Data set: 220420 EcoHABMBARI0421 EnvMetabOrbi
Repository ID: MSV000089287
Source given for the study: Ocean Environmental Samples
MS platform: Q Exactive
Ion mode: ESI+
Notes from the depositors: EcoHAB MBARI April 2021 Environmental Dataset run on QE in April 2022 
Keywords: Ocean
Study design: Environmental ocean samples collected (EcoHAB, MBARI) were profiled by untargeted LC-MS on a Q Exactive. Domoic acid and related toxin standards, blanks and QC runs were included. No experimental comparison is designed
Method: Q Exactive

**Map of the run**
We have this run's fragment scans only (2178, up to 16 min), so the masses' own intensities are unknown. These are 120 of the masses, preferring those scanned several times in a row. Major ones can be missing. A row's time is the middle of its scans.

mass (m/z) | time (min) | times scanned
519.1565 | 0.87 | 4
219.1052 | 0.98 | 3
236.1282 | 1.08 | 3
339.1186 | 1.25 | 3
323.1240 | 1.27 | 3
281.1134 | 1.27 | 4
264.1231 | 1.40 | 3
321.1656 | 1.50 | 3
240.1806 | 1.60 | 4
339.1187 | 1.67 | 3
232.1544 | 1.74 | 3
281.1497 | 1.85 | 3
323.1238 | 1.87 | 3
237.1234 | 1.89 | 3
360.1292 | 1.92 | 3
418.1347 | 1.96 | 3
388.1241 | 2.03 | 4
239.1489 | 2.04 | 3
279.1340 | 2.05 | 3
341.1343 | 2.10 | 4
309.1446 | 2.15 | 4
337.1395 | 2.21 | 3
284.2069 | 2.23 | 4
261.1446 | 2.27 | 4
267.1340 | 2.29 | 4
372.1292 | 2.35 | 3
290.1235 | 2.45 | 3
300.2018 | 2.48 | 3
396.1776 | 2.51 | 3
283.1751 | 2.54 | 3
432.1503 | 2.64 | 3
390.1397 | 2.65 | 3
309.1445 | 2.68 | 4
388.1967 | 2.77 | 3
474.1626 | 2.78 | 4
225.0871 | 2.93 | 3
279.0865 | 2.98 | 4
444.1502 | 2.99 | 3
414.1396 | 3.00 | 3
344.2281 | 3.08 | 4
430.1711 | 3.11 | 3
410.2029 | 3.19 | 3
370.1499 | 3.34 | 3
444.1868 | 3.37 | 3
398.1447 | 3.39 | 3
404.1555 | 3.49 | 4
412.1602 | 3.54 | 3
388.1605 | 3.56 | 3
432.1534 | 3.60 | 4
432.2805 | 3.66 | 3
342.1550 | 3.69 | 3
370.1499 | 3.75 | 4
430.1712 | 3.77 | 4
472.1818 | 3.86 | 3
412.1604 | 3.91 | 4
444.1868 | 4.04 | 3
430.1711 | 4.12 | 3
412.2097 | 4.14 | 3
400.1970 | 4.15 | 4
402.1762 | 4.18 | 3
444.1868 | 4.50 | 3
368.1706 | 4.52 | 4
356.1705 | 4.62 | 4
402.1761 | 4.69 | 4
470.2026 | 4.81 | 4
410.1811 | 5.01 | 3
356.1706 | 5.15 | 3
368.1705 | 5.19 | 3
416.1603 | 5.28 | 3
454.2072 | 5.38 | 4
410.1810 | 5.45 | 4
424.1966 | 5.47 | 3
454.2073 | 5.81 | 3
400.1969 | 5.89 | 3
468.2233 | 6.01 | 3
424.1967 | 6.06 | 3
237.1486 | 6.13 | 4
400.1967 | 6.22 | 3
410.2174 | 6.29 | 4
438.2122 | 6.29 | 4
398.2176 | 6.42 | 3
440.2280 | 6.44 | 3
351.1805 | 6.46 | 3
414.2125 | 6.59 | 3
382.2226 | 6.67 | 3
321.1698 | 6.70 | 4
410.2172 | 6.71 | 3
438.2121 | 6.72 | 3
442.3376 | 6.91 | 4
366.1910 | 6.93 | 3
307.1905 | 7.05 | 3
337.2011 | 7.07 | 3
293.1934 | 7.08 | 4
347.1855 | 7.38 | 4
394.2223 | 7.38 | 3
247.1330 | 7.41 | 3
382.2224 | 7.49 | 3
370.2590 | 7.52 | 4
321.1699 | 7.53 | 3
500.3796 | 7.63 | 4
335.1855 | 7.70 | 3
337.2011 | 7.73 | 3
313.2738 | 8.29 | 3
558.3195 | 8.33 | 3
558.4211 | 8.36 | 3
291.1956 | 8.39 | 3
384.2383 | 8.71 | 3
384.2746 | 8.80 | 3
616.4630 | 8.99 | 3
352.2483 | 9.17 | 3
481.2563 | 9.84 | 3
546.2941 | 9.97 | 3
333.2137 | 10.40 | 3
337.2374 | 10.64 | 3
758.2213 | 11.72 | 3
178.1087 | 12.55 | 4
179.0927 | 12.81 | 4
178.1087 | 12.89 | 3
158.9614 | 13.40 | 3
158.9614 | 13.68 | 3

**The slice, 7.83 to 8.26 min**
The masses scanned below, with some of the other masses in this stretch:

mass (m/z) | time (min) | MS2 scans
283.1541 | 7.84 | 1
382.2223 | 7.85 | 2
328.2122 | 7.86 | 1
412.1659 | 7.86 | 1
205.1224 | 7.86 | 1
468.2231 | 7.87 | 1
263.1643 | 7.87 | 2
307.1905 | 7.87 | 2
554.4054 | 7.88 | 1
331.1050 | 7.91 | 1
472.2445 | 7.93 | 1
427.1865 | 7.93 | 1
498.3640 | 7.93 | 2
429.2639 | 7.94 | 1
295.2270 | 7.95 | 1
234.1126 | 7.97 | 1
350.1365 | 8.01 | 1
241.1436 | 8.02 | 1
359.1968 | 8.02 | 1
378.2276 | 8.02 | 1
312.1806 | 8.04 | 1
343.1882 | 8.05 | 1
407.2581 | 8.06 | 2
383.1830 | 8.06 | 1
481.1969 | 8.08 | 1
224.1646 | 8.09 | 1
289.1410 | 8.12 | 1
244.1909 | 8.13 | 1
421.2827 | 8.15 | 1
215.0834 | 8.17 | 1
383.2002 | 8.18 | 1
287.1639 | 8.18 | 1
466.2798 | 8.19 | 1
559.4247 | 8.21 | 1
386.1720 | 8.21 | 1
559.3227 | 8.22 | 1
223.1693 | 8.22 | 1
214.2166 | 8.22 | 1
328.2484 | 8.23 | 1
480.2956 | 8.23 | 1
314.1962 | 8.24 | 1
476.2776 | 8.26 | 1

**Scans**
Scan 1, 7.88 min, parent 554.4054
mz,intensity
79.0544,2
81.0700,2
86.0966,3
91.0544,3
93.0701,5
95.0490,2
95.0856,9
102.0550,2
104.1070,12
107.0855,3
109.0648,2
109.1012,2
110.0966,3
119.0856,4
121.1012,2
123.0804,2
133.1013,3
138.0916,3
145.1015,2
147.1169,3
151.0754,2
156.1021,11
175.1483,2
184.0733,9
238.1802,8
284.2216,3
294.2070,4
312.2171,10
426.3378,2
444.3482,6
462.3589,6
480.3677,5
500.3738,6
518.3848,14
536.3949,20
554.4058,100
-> Level 4: C31H55NO7 | [M+H]+.
Fragment ions:
  79.0544 C6H7+
  81.0700 C6H9+
  86.0966 C5H12N+
  91.0544 C7H7+
  93.0701 C7H9+
  95.0490 C6H7O+
  95.0856 C7H11+
  102.0550 C4H8NO2+
  104.1070 C5H14NO+
  107.0855 C8H11+
  109.0648 C7H9O+
  109.1012 C8H13+
  110.0966 C7H12N+
  119.0856 C9H11+
  121.1012 C9H13+
  123.0804 C8H11O+
  133.1013 C10H13+
  138.0916 C8H12NO+
  145.1015 C11H13+
  147.1169 C11H15+
  151.0754 C9H11O2+
  156.1021 C8H14NO2+
  175.1483 C13H19+
  238.1802 C14H24NO2+
  284.2216 C16H30NO3+
  294.2070 C17H28NO3+
  312.2171 C17H30NO4+
  426.3378 C28H44NO2+
  444.3482 C28H46NO3+
  462.3589 C28H48NO4+ (C3H8O3 lost)
  480.3677 C28H50NO5+ (C3H6O2 lost)
  500.3738 C31H50NO4+ (3 H2O lost)
  518.3848 C31H52NO5+ (2 H2O lost)
  536.3949 C31H54NO6+ (H2O lost)
  554.4058 C31H56NO7+ precursor

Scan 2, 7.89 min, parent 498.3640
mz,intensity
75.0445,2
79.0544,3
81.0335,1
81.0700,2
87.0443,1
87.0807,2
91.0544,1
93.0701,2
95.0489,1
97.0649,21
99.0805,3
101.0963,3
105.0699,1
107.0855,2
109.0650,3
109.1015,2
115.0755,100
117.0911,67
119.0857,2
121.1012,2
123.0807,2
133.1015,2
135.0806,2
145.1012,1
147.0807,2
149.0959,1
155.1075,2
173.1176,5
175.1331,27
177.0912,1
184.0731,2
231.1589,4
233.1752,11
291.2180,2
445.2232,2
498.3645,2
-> Ion C24H52NO9+, likely [M+NH4]+ of C24H48O9; structure open.
Fragment ions:
  97.0649 C6H9O+
  115.0755 C6H11O2+
  117.0911 C6H13O2+
  173.1176 C9H17O3+
  175.1331 C9H19O3+
  233.1752 C12H25O4+
  498.3645 C24H52NO9+ precursor

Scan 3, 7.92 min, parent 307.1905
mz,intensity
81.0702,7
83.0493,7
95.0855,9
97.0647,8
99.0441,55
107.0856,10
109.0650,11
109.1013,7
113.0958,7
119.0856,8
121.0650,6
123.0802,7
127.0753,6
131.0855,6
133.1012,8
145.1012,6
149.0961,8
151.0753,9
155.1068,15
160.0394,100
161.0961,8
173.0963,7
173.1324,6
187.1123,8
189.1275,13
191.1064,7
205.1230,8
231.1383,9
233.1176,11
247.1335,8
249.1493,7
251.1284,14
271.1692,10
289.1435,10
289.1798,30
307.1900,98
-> The ion is C18H27O4+.
Fragment ions:
  81.0702 C6H9+
  83.0493 C5H7O+
  95.0855 C7H11+
  97.0647 C6H9O+
  99.0441 C5H7O2+
  107.0856 C8H11+
  109.0650 C7H9O+
  109.1013 C8H13+
  113.0958 C7H13O+
  119.0856 C9H11+
  121.0650 C8H9O+
  123.0802 C8H11O+
  127.0753 C7H11O2+
  131.0855 C10H11+
  133.1012 C10H13+
  145.1012 C11H13+
  149.0961 C10H13O+
  151.0753 C9H11O2+
  155.1068 C9H15O2+
  161.0961 C11H13O+
  173.0963 C12H13O+
  173.1324 C13H17+
  187.1123 C13H15O+
  189.1275 C13H17O+
  191.1064 C12H15O2+
  205.1230 C13H17O2+
  231.1383 C15H19O2+ (C3H8O2 lost)
  233.1176 C14H17O3+ (C4H10O lost)
  247.1335 C15H19O3+ (C3H8O lost)
  249.1493 C15H21O3+ (C3H6O lost)
  251.1284 C14H19O4+ (C4H8 lost)
  271.1692 C18H23O2+ (2 H2O lost)
  289.1798 C18H25O3+ (H2O lost)
  307.1900 C18H27O4+ precursor

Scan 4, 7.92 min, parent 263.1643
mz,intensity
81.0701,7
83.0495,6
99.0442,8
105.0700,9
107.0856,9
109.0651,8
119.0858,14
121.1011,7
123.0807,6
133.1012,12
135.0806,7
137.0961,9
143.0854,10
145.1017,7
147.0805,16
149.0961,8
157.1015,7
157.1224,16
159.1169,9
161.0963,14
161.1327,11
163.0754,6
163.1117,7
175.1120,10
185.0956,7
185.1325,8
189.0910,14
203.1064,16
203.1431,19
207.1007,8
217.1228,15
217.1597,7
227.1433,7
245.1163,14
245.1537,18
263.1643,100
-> The ion is C16H23O3+.
Fragment ions:
  81.0701 C6H9+
  83.0495 C5H7O+
  99.0442 C5H7O2+
  105.0700 C8H9+
  107.0856 C8H11+
  109.0651 C7H9O+
  119.0858 C9H11+
  121.1011 C9H13+
  123.0807 C8H11O+
  133.1012 C10H13+
  135.0806 C9H11O+
  137.0961 C9H13O+
  143.0854 C11H11+
  145.1017 C11H13+
  147.0805 C10H11O+
  149.0961 C10H13O+
  157.1015 C12H13+
  157.1224 C9H17O2+
  159.1169 C12H15+
  161.0963 C11H13O+
  161.1327 C12H17+
  163.0754 C10H11O2+
  163.1117 C11H15O+
  175.1120 C12H15O+ (C4H8O2 lost)
  185.0956 C13H13O+
  185.1325 C14H17+ (C2H6O3 lost)
  189.0910 C12H13O2+ (C4H10O lost)
  203.1064 C13H15O2+ (C3H8O lost)
  203.1431 C14H19O+ (C2H4O2 lost)
  217.1228 C14H17O2+ (C2H6O lost)
  217.1597 C15H21O+ (CH2O2 lost)
  227.1433 C16H19O+ (2 H2O lost)
  245.1537 C16H21O2+ (H2O lost)
  263.1643 C16H23O3+ precursor

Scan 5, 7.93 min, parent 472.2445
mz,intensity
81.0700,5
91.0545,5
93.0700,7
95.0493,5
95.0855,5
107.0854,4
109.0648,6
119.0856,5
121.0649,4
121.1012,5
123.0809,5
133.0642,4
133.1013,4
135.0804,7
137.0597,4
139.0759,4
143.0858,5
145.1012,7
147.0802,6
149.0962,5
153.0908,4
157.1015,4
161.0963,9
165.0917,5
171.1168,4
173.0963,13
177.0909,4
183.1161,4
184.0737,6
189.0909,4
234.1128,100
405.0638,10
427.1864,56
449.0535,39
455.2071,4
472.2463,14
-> Ion C25H34N3O6+, likely [M+H]+ of C25H33N3O6; structure open. This scan alone may not settle the call.
Fragment ions:
  81.0700 C6H9+
  91.0545 C7H7+
  93.0700 C7H9+
  95.0493 C6H7O+
  95.0855 C7H11+
  107.0854 C8H11+
  109.0648 C7H9O+
  119.0856 C9H11+
  121.1012 C9H13+
  123.0809 C8H11O+
  135.0804 C9H11O+
  137.0597 C8H9O2+
  143.0858 C11H11+
  145.1012 C11H13+
  147.0802 C10H11O+
  149.0962 C10H13O+
  153.0908 C9H13O2+
  161.0963 C11H13O+
  165.0917 C10H13O2+
  173.0963 C12H13O+
  177.0909 C11H13O2+
  234.1128 C13H16NO3+
  427.1864 C23H27N2O6+ (C2H7N lost)
  472.2463 C25H34N3O6+ precursor

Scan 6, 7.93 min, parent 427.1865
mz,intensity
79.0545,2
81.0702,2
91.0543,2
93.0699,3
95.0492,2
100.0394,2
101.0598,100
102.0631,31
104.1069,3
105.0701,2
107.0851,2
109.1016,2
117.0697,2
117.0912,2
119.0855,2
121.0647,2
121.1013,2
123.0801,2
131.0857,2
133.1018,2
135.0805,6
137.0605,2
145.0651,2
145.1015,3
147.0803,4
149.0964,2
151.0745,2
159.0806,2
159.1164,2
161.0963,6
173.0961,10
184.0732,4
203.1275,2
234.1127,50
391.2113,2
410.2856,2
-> Ion C23H27N2O6+, likely [M+H]+ of C23H26N2O6; structure open.
Fragment ions:
  101.0598 C5H9O2+
  135.0805 C9H11O+
  161.0963 C11H13O+
  173.0961 C12H13O+
  234.1127 C13H16NO3+
Candidates for C23H26N2O6 [M+H]+, with the chance of each:
  CC(C)(c1ccc(OCC2CNC(=O)O2)cc1)c1ccc(OCC2CNC(=O)O2)cc1 51%
  CC(C)(c1ccc(OCC2COC(=N)O2)cc1)c1ccc(OCC2COC(=N)O2)cc1 (in silico) 3%
  something else 46%

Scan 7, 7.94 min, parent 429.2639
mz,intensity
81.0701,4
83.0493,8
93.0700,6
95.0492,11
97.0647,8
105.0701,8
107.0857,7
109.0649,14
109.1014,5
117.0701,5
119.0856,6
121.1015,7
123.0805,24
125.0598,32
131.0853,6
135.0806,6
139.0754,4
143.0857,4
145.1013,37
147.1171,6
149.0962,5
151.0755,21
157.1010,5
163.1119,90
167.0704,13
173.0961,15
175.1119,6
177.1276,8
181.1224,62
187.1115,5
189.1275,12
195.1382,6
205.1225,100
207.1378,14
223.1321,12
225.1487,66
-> Best ion formula, uncertain: C26H37O5+.
Fragment ions:
  81.0701 C6H9+
  83.0493 C5H7O+
  93.0700 C7H9+
  95.0492 C6H7O+
  97.0647 C6H9O+
  105.0701 C8H9+
  107.0857 C8H11+
  109.0649 C7H9O+
  109.1014 C8H13+
  117.0701 C9H9+
  119.0856 C9H11+
  121.1015 C9H13+
  123.0805 C8H11O+
  125.0598 C7H9O2+
  131.0853 C10H11+
  135.0806 C9H11O+
  139.0754 C8H11O2+
  143.0857 C11H11+
  145.1013 C11H13+
  147.1171 C11H15+
  149.0962 C10H13O+
  151.0755 C9H11O2+
  157.1010 C12H13+
  163.1119 C11H15O+
  167.0704 C9H11O3+
  173.0961 C12H13O+
  175.1119 C12H15O+
  177.1276 C12H17O+
  181.1224 C11H17O2+
  187.1115 C13H15O+
  189.1275 C13H17O+
  195.1382 C12H19O2+
  205.1225 C13H17O2+
  207.1378 C13H19O2+
  223.1321 C13H19O3+
  225.1487 C13H21O3+

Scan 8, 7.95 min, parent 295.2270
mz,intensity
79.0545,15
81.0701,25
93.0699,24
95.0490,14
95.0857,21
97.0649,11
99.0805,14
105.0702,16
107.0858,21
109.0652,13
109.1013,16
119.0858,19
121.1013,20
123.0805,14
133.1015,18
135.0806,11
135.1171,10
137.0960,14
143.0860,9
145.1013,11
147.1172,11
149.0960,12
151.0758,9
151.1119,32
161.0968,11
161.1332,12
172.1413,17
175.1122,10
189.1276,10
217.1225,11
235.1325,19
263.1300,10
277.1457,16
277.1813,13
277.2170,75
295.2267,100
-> Ion C18H31O3+, likely [M+H]+ of C18H30O3; structure open.
Fragment ions:
  79.0545 C6H7+
  81.0701 C6H9+
  93.0699 C7H9+
  95.0490 C6H7O+
  95.0857 C7H11+
  97.0649 C6H9O+
  99.0805 C6H11O+
  105.0702 C8H9+
  107.0858 C8H11+
  109.0652 C7H9O+
  109.1013 C8H13+
  119.0858 C9H11+
  121.1013 C9H13+
  123.0805 C8H11O+
  133.1015 C10H13+
  135.0806 C9H11O+
  135.1171 C10H15+
  137.0960 C9H13O+
  143.0860 C11H11+
  145.1013 C11H13+
  147.1172 C11H15+
  149.0960 C10H13O+
  151.0758 C9H11O2+
  151.1119 C10H15O+
  161.0968 C11H13O+
  161.1332 C12H17+
  277.2170 C18H29O2+ (H2O lost)
  295.2267 C18H31O3+ precursor

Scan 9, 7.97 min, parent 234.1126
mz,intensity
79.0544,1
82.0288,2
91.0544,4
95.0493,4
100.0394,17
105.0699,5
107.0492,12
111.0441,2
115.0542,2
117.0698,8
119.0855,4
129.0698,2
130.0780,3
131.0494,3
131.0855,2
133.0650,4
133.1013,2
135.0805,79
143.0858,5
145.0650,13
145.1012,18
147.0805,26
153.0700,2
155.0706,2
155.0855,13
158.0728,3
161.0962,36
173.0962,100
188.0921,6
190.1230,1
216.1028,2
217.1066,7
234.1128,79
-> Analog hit: Metaxalone | Cc1cc(C)cc(OCC2CNC(=O)O2)c1 | [M+H]+ | delta +12.0000 | +C. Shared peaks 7, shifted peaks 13. Ion C13H16NO3+, neutral C13H15NO3. The formula is firmer than the structure.
Fragment ions:
  79.0544 C6H7+
  91.0544 C7H7+
  95.0493 C6H7O+
  100.0394 C4H6NO2+
  105.0699 C8H9+
  107.0492 C7H7O+
  115.0542 C9H7+
  117.0698 C9H9+
  119.0855 C9H11+
  129.0698 C10H9+
  131.0494 C9H7O+
  131.0855 C10H11+
  133.1013 C10H13+
  135.0805 C9H11O+ (C4H5NO2 lost)
  143.0858 C11H11+ (C2H5NO3 lost)
  145.0650 C10H9O+ (C3H7NO2 lost)
  145.1012 C11H13+ (C2H3NO3 lost)
  147.0805 C10H11O+ (C3H5NO2 lost)
  155.0855 C12H11+ (CH5NO3 lost)
  161.0962 C11H13O+ (C2H3NO2 lost)
  173.0962 C12H13O+ (CH3NO2 lost)
  234.1128 C13H16NO3+ precursor

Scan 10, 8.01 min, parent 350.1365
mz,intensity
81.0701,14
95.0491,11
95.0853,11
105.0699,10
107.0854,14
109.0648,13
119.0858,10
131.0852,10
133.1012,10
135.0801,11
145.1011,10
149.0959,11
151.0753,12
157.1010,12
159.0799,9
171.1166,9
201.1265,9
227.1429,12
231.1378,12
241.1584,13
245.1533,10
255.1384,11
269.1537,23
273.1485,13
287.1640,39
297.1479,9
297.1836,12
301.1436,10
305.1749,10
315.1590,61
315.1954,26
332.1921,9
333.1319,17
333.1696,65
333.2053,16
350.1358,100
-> The ion is C19H21NNaO4+. This ion alone may not settle the call.
Fragment ions:
  81.0701 C6H9+
  95.0491 C6H7O+
  95.0853 C7H11+
  105.0699 C8H9+
  107.0854 C8H11+
  109.0648 C7H9O+
  119.0858 C9H11+
  131.0852 C10H11+
  133.1012 C10H13+
  135.0801 C9H11O+
  145.1011 C11H13+
  149.0959 C10H13O+
  151.0753 C9H11O2+
  157.1010 C12H13+
  159.0799 C11H11O+
  171.1166 C13H15+
  227.1429 C16H19O+
  231.1378 C15H19O2+
  241.1584 C17H21O+
  245.1533 C16H21O2+
  255.1384 C17H19O2+ (C2H2NNaO2 lost)
  269.1537 C18H21O2+ (CNNaO2 lost)
  273.1485 C17H21O3+ (C2NNaO lost)
  297.1479 C19H21O3+ (NNaO lost)
  301.1436 C18H21O4+ (CNNa lost)
  350.1358 C19H21NNaO4+ precursor

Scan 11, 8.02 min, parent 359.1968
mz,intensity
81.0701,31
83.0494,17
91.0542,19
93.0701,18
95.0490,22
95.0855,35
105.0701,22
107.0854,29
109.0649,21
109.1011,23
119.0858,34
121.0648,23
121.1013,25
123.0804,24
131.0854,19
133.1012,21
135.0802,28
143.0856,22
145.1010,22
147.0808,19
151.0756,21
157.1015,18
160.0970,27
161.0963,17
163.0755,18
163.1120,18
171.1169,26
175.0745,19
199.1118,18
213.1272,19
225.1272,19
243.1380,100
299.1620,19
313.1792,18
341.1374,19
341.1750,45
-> The ion is C20H27N2O4+. This scan alone may not settle the call.
Fragment ions:
  81.0701 C6H9+
  83.0494 C5H7O+
  91.0542 C7H7+
  93.0701 C7H9+
  95.0490 C6H7O+
  95.0855 C7H11+
  105.0701 C8H9+
  107.0854 C8H11+
  109.0649 C7H9O+
  109.1011 C8H13+
  119.0858 C9H11+
  121.0648 C8H9O+
  121.1013 C9H13+
  123.0804 C8H11O+
  131.0854 C10H11+
  133.1012 C10H13+
  135.0802 C9H11O+
  143.0856 C11H11+
  145.1010 C11H13+
  147.0808 C10H11O+
  151.0756 C9H11O2+
  157.1015 C12H13+
  160.0970 C7H14NO3+
  161.0963 C11H13O+
  163.0755 C10H11O2+
  163.1120 C11H15O+
  171.1169 C13H15+
  199.1118 C14H15O+
  213.1272 C15H17O+
  225.1272 C16H17O+
  243.1380 C16H19O2+

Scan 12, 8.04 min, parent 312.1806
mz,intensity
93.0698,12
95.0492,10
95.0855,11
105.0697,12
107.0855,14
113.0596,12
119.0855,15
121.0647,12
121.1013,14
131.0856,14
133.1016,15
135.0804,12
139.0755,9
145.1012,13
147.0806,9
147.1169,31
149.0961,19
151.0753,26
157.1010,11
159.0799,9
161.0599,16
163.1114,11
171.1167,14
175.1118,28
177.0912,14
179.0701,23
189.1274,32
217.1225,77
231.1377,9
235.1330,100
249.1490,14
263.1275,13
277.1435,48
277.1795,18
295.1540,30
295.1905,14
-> Ion C16H26NO5+, likely [M+NH4]+ of C16H22O5; structure open.
Fragment ions:
  93.0698 C7H9+
  95.0492 C6H7O+
  95.0855 C7H11+
  105.0697 C8H9+
  107.0855 C8H11+
  113.0596 C6H9O2+
  119.0855 C9H11+
  121.0647 C8H9O+
  121.1013 C9H13+
  131.0856 C10H11+
  133.1016 C10H13+
  135.0804 C9H11O+
  139.0755 C8H11O2+
  145.1012 C11H13+
  147.0806 C10H11O+
  147.1169 C11H15+
  149.0961 C10H13O+
  151.0753 C9H11O2+
  157.1010 C12H13+
  159.0799 C11H11O+
  161.0599 C10H9O2+
  163.1114 C11H15O+
  171.1167 C13H15+
  175.1118 C12H15O+
  177.0912 C11H13O2+
  179.0701 C10H11O3+
  189.1274 C13H17O+
  217.1225 C14H17O2+
  231.1377 C15H19O2+
  235.1330 C14H19O3+ (C2H7NO2 lost)
  249.1490 C15H21O3+ (CH5NO2 lost)
  263.1275 C15H19O4+
  277.1435 C16H21O4+ (H2O + NH3 lost)
  295.1540 C16H23O5+ (NH3 lost)

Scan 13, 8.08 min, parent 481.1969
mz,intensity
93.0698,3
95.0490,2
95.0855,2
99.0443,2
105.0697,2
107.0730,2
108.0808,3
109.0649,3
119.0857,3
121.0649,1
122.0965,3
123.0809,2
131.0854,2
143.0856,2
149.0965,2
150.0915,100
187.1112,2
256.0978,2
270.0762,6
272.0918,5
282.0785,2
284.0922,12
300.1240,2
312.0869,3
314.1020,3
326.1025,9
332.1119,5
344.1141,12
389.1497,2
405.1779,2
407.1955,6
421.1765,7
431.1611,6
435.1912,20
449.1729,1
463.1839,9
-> Ion C26H29N2O7+, likely [M+H]+ of C26H28N2O7; structure open.
Fragment ions:
  150.0915 C9H12NO+
  270.0762 C15H12NO4+
  272.0918 C15H14NO4+
  284.0922 C16H14NO4+
  326.1025 C18H16NO5+
  344.1141 C18H18NO6+
  421.1765 C24H25N2O5+ (C2H4O2 lost)
  431.1611 C25H23N2O5+
  435.1912 C25H27N2O5+ (CH2O2 lost)

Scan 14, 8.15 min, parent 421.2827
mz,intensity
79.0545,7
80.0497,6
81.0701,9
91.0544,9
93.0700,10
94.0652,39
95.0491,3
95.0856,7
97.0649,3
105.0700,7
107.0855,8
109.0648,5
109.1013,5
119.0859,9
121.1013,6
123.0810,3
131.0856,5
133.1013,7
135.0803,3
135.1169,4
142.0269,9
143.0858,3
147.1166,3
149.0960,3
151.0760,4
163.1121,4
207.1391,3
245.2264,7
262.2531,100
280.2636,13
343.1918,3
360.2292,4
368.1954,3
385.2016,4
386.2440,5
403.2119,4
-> Ion C20H42N2O5P+, likely [M+H]+ of C20H41N2O5P; structure open.
Fragment ions:
  79.0545 C6H7+
  80.0497 C5H6N+
  81.0701 C6H9+
  91.0544 C7H7+
  93.0700 C7H9+
  94.0652 C6H8N+
  95.0856 C7H11+
  105.0700 C8H9+
  107.0855 C8H11+
  109.0648 C7H9O+
  109.1013 C8H13+
  119.0859 C9H11+
  121.1013 C9H13+
  131.0856 C10H11+
  133.1013 C10H13+
  142.0269 C2H9NO4P+
  245.2264 C18H29+
  262.2531 C18H32N+
  280.2636 C18H34NO+
  360.2292 C18H35NO4P+ (C2H7NO lost)
Candidates for C20H41N2O5P [M+H]+, with the chance of each:
  CCCCCCCCCC=CCCC=CC(O)C(N)COP(=O)(O)OCCN (in silico) 16%
  something else 84%

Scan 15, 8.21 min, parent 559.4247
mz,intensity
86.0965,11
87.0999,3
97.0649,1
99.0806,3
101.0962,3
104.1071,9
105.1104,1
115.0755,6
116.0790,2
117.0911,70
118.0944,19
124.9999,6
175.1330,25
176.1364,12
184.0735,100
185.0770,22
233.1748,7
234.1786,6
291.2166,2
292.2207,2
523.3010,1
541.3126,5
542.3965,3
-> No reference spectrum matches. Formula: undetermined. By mass alone: 117.0911 C6H13O2+, 115.0755 C6H11O2+, 104.1071 C5H14NO+, 86.0965 C5H12N+.

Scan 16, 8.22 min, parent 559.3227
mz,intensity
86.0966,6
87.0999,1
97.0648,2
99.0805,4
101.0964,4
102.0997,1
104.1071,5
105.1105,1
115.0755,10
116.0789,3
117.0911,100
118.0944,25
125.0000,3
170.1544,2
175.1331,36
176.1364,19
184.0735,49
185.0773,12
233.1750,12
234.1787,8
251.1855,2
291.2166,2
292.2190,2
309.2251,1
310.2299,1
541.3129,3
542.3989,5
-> A weak lead: LPC 20:5;O, C28H48NO8P, [M+H]+. The selected precursor is its M+1 isotope peak.

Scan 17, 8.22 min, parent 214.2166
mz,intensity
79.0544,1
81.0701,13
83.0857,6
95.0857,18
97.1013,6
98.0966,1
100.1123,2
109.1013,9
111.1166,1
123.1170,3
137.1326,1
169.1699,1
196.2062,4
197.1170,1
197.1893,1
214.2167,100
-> Ion C13H28NO+, likely [M+H]+ of C13H27NO; structure open.
Fragment ions:
  81.0701 C6H9+
  83.0857 C6H11+
  95.0857 C7H11+
  97.1013 C7H13+
  98.0966 C6H12N+
  100.1123 C6H14N+
  109.1013 C8H13+
  137.1326 C10H17+
  196.2062 C13H26N+ (H2O lost)
  214.2167 C13H28NO+ precursor
Candidates for C13H27NO [M+H]+, with the chance of each:
  2-aminotridec-4-en-1-ol, CCCCCCCCC=CCC(N)CO 23%
  13-aminotridecan-2-one, CC(=O)CCCCCCCCCCCN 13%
  11-(oxiran-2-yl)undecan-1-amine, NCCCCCCCCCCCC1CO1 8%
  something else 56%

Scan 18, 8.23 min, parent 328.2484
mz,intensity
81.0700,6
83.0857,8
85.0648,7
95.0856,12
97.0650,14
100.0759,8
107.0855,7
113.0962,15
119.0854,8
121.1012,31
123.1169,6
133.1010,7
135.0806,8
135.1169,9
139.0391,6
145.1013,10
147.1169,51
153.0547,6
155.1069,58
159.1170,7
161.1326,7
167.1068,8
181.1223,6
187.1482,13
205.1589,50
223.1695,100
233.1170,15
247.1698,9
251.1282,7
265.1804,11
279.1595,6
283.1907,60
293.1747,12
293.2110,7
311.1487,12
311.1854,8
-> Ion C18H34NO4+, likely [M+NH4]+ of C18H30O4; structure open.
Fragment ions:
  81.0700 C6H9+
  83.0857 C6H11+
  85.0648 C5H9O+
  95.0856 C7H11+
  97.0650 C6H9O+
  107.0855 C8H11+
  113.0962 C7H13O+
  119.0854 C9H11+
  121.1012 C9H13+
  123.1169 C9H15+
  133.1010 C10H13+
  135.0806 C9H11O+
  135.1169 C10H15+
  139.0391 C7H7O3+
  145.1013 C11H13+
  147.1169 C11H15+
  153.0547 C8H9O3+
  155.1069 C9H15O2+
  159.1170 C12H15+
  161.1326 C12H17+
  167.1068 C10H15O2+
  181.1223 C11H17O2+
  223.1695 C14H23O2+
  247.1698 C16H23O2+
  265.1804 C16H25O3+
  283.1907 C16H27O4+ (C2H7N lost)
  293.2110 C18H29O3+ (H2O + NH3 lost)

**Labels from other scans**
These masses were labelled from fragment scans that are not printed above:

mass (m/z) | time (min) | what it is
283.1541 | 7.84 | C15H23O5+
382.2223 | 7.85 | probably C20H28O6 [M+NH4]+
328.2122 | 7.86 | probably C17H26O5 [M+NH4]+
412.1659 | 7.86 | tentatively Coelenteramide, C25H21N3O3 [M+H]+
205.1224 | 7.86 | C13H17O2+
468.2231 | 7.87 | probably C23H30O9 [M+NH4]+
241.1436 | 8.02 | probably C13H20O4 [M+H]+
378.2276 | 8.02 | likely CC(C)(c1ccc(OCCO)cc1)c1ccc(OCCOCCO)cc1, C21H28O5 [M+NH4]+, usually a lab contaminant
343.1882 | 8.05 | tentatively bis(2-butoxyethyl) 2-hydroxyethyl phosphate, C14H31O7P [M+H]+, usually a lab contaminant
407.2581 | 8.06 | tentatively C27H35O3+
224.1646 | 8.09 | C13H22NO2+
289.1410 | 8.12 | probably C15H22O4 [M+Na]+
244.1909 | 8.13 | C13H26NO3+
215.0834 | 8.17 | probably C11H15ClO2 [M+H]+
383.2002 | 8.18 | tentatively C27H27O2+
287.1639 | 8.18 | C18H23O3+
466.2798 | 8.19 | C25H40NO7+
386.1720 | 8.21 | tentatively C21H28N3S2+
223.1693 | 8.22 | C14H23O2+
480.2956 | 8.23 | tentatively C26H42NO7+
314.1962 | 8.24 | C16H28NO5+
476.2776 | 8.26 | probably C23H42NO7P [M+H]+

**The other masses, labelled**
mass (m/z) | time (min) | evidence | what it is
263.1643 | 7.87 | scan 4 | C16H23O3+
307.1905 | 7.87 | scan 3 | C18H27O4+
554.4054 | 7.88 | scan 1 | probably C31H55NO7 [M+H]+
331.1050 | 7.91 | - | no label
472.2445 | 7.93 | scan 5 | probably C25H33N3O6 [M+H]+
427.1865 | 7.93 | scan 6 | probably C23H26N2O6 [M+H]+
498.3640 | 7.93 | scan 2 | probably C24H48O9 [M+NH4]+
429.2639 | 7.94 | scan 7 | tentatively C26H37O5+
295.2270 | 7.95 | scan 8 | probably C18H30O3 [M+H]+
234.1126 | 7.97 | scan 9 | probably C13H15NO3 [M+H]+
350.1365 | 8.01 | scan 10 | probably C19H21NNaO4+
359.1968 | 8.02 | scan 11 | probably C20H27N2O4+
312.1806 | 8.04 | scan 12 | probably C16H22O5 [M+NH4]+
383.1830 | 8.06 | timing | probably [M+Na]+ of the molecule that gives 378.2276 (likely CC(C)(c1ccc(OCCO)cc1)c1ccc(OCCOCCO)cc1), usually a lab contaminant
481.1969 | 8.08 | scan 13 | probably C26H28N2O7 [M+H]+
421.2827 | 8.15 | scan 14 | probably C20H41N2O5P [M+H]+
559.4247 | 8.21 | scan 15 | no label
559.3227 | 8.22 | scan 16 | perhaps an isotope peak of C28H49NO8P+
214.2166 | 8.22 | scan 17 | probably C13H27NO [M+H]+
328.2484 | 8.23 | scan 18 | probably C18H30O4 [M+NH4]+

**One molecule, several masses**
- At 8.02 min, 2 masses probably come from one molecule, likely CC(C)(c1ccc(OCCO)cc1)c1ccc(OCCOCCO)cc1 (C21H28O5), usually a lab contaminant: 378.2276 [M+NH4]+ and 383.1830 [M+Na]+.